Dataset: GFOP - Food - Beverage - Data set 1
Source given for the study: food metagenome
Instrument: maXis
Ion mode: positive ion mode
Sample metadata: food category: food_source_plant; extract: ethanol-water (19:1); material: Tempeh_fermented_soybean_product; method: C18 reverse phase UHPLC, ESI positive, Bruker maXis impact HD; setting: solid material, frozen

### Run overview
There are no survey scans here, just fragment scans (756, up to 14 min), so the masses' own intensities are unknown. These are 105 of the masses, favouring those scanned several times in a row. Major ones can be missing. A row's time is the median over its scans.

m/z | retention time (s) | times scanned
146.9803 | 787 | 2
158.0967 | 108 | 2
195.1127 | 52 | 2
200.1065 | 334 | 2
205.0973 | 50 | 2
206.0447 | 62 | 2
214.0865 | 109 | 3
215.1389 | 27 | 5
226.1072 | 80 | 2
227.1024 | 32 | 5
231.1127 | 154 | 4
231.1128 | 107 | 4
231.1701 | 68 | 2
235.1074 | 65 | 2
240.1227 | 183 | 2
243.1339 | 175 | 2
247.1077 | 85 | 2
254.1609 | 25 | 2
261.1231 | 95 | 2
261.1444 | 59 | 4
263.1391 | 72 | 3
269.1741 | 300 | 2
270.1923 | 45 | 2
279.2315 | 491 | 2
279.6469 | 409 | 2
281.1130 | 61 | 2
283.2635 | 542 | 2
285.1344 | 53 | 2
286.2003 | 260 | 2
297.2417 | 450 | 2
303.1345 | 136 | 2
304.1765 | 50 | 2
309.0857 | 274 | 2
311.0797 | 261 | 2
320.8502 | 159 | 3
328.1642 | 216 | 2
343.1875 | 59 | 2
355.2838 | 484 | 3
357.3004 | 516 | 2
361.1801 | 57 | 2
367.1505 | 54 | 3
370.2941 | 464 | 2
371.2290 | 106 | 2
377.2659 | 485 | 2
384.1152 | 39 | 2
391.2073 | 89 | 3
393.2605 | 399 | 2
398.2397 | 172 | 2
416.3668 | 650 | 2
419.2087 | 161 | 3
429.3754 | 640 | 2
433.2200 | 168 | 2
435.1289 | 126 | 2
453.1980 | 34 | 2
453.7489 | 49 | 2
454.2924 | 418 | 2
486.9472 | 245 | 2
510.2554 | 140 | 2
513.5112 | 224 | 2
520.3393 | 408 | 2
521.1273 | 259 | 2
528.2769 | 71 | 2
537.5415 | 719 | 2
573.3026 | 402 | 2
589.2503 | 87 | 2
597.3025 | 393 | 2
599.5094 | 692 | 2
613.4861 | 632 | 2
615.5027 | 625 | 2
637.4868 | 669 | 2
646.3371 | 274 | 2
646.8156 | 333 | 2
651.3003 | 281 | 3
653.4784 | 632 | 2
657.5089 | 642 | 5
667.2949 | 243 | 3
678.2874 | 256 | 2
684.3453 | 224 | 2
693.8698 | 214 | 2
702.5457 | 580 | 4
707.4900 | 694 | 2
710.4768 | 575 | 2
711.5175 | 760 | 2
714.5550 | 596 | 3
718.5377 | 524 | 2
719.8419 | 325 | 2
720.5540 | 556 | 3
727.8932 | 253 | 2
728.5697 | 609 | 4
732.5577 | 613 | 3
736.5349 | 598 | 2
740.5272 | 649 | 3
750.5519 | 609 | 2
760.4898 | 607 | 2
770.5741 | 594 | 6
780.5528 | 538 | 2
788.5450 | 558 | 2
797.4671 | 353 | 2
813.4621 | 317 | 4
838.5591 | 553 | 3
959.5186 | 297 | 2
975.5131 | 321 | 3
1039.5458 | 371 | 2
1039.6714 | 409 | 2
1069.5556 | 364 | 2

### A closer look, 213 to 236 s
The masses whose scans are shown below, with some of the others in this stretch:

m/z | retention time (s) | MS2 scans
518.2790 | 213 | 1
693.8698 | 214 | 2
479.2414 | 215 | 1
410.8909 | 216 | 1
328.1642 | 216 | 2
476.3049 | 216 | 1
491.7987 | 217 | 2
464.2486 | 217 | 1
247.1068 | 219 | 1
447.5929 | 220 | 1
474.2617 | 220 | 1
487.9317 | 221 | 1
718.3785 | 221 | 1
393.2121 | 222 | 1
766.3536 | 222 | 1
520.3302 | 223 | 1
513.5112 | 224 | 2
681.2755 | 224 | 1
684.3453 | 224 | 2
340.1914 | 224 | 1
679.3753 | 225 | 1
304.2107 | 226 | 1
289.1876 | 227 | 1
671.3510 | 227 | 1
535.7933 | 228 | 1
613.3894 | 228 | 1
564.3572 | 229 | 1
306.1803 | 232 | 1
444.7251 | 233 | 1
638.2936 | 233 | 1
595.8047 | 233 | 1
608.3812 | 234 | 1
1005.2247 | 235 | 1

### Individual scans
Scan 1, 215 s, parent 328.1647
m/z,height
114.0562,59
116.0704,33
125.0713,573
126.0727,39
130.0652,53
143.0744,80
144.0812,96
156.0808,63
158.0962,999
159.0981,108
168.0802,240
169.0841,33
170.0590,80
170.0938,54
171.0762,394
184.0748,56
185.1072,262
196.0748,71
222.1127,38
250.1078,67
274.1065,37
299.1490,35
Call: C18H22N3O3+; most likely C18H21N3O3 as [M+H]+. No structure assigned. Class: Harmala alkaloids.
Peaks:
- 114.0562 = C5H8NO2+
- 125.0713 = C6H9N2O+
- 130.0652 = C9H8N+
- 144.0812 = C10H10N+
- 156.0808 = C11H10N+
- 158.0962 = C11H12N+
- 168.0802 = C12H10N+
- 170.0938 = C7H12N3O2+
- 171.0762 = C7H11N2O3+
- 185.1072 = C12H13N2+
Structure candidates for C18H21N3O3 [M+H]+, most likely first:
- 0.17 CC1NC(C(=O)N2CCCC2C(=O)O)Cc2c1[nH]c1ccccc21 (in silico)
- 0.83 not listed

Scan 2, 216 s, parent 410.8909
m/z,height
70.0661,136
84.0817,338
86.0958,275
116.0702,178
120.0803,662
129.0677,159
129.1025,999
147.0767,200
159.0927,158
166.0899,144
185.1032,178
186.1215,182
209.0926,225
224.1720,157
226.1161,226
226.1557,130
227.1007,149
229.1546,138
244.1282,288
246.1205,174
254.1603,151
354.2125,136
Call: Fragments with one fitting formula: 147.0767 C5H11N2O3+, 116.0702 C5H10NO2+, 86.0958 C5H12N+, 84.0817 C5H10N+, 70.0661 C4H8N+.

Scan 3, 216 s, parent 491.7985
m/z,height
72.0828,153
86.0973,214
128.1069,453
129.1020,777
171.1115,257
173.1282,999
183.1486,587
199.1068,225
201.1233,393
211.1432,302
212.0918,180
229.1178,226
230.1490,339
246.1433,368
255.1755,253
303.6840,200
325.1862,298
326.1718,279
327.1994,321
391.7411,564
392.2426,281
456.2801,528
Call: Fragments with one fitting formula: 86.0973 C5H12N+.

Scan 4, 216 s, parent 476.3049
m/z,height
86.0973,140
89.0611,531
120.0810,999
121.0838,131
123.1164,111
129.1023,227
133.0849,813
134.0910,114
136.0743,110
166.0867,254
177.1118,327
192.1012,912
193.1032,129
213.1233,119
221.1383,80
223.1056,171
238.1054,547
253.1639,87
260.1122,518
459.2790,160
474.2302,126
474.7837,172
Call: Tentative composition C20H46NO11+.
Peaks:
- 89.0611 = C4H9O2+
- 123.1164 = C9H15+
- 166.0867 = C9H12NO2+
- 177.1118 = C8H17O4+
- 192.1012 = C11H14NO2+
- 221.1383 = C10H21O5+
- 253.1639 = C11H25O6+
- 260.1122 = C11H18NO6+
- 459.2790 = C20H43O11+

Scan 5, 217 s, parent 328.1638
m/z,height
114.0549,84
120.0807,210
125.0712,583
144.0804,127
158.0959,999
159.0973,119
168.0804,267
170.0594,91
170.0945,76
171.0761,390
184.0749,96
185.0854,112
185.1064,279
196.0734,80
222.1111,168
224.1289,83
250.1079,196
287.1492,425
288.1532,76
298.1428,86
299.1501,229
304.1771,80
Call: C18H22N3O3+; most likely C18H21N3O3 as [M+H]+. No structure assigned. Class: Harmala alkaloids.
Peaks:
- 114.0549 = C5H8NO2+
- 120.0807 = C8H10N+
- 125.0712 = C6H9N2O+
- 144.0804 = C10H10N+
- 158.0959 = C11H12N+
- 168.0804 = C12H10N+
- 171.0761 = C7H11N2O3+
- 185.0854 = C12H11NO+•
- 196.0734 = C8H10N3O3+
- 224.1289 = C12H18NO3+
Structure candidates for C18H21N3O3 [M+H]+, most likely first:
- 0.17 CC1NC(C(=O)N2CCCC2C(=O)O)Cc2c1[nH]c1ccccc21 (in silico)
- 0.83 not listed

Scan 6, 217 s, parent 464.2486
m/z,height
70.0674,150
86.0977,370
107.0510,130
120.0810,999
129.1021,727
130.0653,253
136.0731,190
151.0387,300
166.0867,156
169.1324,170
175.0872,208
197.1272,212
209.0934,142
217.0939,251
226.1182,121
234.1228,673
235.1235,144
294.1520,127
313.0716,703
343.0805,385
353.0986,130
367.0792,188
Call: C22H34N5O6+; most likely C22H33N5O6 as [M+H]+. No structure assigned. This scan alone may not settle the call.
Peaks:
- 86.0977 = C5H12N+
- 120.0810 = C8H10N+
- 129.1021 = C6H13N2O+
- 130.0653 = C9H8N+
- 151.0387 = C8H7O3+
- 166.0867 = C9H12NO2+
- 175.0872 = C10H11N2O+
- 197.1272 = C8H15N5O+•
- 209.0934 = C10H13N2O3+
- 217.0939 = C7H13N4O4+
- 226.1182 = C10H16N3O3+
- 234.1228 = C12H16N3O2+

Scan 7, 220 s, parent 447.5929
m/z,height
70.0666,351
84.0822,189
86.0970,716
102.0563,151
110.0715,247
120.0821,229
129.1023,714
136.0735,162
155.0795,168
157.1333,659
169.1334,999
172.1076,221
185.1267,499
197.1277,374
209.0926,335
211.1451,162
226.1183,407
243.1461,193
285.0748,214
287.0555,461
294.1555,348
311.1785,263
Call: Fragments with one fitting formula: 120.0821 C8H10N+, 102.0563 C4H8NO2+, 86.0970 C5H12N+.

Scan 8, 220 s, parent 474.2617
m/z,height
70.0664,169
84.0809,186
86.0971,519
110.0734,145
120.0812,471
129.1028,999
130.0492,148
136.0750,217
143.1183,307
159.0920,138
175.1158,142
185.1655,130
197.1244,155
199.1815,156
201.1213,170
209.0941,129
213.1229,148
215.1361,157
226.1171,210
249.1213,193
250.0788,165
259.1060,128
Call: Fragments with one fitting formula: 159.0920 C10H11N2+, 120.0812 C8H10N+, 86.0971 C5H12N+, 84.0809 C5H10N+, 70.0664 C4H8N+.

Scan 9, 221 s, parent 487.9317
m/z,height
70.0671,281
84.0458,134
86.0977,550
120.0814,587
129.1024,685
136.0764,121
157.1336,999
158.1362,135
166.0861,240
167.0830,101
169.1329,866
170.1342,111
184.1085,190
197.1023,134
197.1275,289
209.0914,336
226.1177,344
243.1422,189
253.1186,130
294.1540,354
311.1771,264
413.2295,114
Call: Fragments with one fitting formula: 120.0814 C8H10N+, 86.0977 C5H12N+.

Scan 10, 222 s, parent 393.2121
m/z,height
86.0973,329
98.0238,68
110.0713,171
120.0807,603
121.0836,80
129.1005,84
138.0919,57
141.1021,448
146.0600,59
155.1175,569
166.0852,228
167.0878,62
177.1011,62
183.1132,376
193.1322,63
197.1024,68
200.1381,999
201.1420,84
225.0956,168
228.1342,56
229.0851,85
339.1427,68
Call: Composition C19H29N4O5+; not identified further. Class: Polypeptides.
Peaks:
- 86.0973 = C5H12N+
- 98.0238 = C4H4NO2+
- 110.0713 = C5H8N3+
- 120.0807 = C8H10N+
- 138.0919 = C8H12NO+
- 141.1021 = C7H13N2O+
- 146.0600 = C9H8NO+
- 155.1175 = C8H15N2O+
- 183.1132 = C9H15N2O2+
- 228.1342 = C10H18N3O3+

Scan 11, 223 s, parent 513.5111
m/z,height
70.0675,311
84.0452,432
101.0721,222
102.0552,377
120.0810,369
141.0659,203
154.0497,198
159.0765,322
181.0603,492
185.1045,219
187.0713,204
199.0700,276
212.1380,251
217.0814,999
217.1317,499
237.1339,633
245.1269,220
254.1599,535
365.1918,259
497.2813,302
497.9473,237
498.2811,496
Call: Fragments with one fitting formula: 159.0765 C6H11N2O3+, 141.0659 C6H9N2O2+, 120.0810 C8H10N+, 102.0552 C4H8NO2+, 101.0721 C4H9N2O+, 84.0452 C4H6NO+.

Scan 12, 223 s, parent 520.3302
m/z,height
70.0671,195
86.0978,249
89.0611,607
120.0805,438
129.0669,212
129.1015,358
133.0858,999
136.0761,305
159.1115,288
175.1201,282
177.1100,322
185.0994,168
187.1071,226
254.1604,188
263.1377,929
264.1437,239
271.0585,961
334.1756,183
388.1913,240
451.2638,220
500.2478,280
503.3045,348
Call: Tentative composition C22H50NO12+.

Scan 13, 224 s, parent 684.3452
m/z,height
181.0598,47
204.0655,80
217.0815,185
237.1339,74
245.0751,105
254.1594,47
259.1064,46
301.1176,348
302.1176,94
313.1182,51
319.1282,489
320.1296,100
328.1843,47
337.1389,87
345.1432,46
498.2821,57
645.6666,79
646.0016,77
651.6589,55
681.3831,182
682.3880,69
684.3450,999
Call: Unassigned.

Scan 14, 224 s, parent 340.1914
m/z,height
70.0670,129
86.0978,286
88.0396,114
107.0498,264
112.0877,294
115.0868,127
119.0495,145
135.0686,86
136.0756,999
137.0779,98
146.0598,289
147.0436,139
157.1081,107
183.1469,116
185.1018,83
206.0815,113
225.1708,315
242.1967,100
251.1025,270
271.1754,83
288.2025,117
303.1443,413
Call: Fragments with one fitting formula: 115.0868 C5H11N2O+, 88.0396 C3H6NO2+, 86.0978 C5H12N+.

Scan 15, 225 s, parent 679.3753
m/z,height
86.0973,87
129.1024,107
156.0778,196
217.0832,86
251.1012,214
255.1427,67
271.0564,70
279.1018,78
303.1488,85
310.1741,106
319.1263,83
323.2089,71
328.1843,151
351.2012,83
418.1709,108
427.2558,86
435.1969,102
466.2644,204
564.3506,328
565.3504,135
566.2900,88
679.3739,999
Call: Fragments with one fitting formula: 86.0973 C5H12N+.

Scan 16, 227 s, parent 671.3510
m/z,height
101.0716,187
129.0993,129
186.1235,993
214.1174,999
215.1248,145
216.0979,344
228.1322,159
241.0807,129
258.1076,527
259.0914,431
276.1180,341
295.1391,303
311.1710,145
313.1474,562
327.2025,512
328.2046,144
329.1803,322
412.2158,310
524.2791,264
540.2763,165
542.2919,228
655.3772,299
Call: Fragments with one fitting formula: 101.0716 C4H9N2O+.

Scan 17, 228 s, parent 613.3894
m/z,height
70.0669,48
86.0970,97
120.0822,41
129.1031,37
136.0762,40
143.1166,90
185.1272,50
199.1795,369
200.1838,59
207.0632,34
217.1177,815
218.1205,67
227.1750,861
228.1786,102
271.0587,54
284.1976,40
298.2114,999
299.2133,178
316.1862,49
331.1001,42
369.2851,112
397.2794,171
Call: C29H53N6O8+; most likely C29H52N6O8 as [M+H]+. No structure assigned. Class: Polypeptides.
Peaks:
- 86.0970 = C5H12N+
- 120.0822 = C8H10N+
- 136.0762 = C8H10NO+
- 284.1976 = C14H26N3O3+

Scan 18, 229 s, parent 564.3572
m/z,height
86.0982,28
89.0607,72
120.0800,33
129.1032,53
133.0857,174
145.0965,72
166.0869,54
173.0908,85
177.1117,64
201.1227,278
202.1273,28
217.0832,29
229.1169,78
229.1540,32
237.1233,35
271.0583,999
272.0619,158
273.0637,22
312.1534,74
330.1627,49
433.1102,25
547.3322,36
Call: Composition C24H54NO13+; not identified further. This scan alone may not settle the call.

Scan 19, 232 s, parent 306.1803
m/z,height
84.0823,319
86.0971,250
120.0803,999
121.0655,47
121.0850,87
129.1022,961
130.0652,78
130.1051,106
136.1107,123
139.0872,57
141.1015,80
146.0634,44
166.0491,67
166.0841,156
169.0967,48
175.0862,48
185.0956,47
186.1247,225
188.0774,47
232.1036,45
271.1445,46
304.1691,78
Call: Fragments with one fitting formula: 130.0652 C9H8N+, 86.0971 C5H12N+.

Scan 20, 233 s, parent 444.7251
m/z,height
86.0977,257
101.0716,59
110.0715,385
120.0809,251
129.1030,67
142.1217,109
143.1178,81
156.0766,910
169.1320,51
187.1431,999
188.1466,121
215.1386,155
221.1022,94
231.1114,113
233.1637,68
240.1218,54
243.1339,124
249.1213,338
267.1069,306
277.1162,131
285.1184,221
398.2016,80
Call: Fragments with one fitting formula: 156.0766 C6H10N3O2+, 129.1030 C6H13N2O+, 120.0809 C8H10N+, 101.0716 C4H9N2O+, 86.0977 C5H12N+.

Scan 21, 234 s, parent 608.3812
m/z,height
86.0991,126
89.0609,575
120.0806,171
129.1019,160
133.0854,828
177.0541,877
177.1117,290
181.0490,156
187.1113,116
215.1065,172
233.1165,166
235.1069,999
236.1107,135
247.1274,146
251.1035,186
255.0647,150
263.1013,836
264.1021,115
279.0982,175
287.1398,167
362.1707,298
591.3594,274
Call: Tentative composition C26H58NO14+. Class: Organooxygen compounds. This scan alone may not settle the call.
Peaks:
- 89.0609 = C4H9O2+
- 133.0854 = C6H13O3+
- 177.0541 = C10H9O3+
- 177.1117 = C8H17O4+
- 181.0490 = C9H9O4+
- 187.1113 = C13H15O+
- 215.1065 = C14H15O2+
- 233.1165 = C14H17O3+
- 255.0647 = C15H11O4+
- 591.3594 = C26H55O14+

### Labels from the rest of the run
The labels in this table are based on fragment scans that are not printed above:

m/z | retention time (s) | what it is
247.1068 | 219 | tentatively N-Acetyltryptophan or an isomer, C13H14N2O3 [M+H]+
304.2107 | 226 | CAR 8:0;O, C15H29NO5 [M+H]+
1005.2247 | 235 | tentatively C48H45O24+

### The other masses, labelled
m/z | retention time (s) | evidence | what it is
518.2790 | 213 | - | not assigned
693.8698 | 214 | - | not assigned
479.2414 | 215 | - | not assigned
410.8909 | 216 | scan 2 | not assigned
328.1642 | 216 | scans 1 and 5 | probably C18H21N3O3 [M+H]+
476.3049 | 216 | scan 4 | tentatively C20H46NO11+, in a PEG-type series, so probably a contaminant
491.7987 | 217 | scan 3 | not assigned
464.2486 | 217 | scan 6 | probably C22H33N5O6 [M+H]+
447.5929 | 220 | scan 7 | not assigned
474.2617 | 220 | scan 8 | not assigned
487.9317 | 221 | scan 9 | not assigned
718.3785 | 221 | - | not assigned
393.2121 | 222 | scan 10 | C19H29N4O5+
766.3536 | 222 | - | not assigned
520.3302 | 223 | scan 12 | tentatively C22H50NO12+, in a PEG-type series, so probably a contaminant
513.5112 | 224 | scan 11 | not assigned
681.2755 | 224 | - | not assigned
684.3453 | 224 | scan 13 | not assigned
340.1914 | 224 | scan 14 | not assigned
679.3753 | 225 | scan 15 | not assigned
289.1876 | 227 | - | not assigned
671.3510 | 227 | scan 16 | not assigned
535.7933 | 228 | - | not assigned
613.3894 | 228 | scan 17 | probably C29H52N6O8 [M+H]+
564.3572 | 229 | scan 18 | probably C24H54NO13+, in a PEG-type series, so probably a contaminant
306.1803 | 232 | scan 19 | not assigned
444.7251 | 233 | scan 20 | not assigned
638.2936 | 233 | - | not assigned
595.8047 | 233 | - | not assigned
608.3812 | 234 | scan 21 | tentatively C26H58NO14+, in a PEG-type series, so probably a contaminant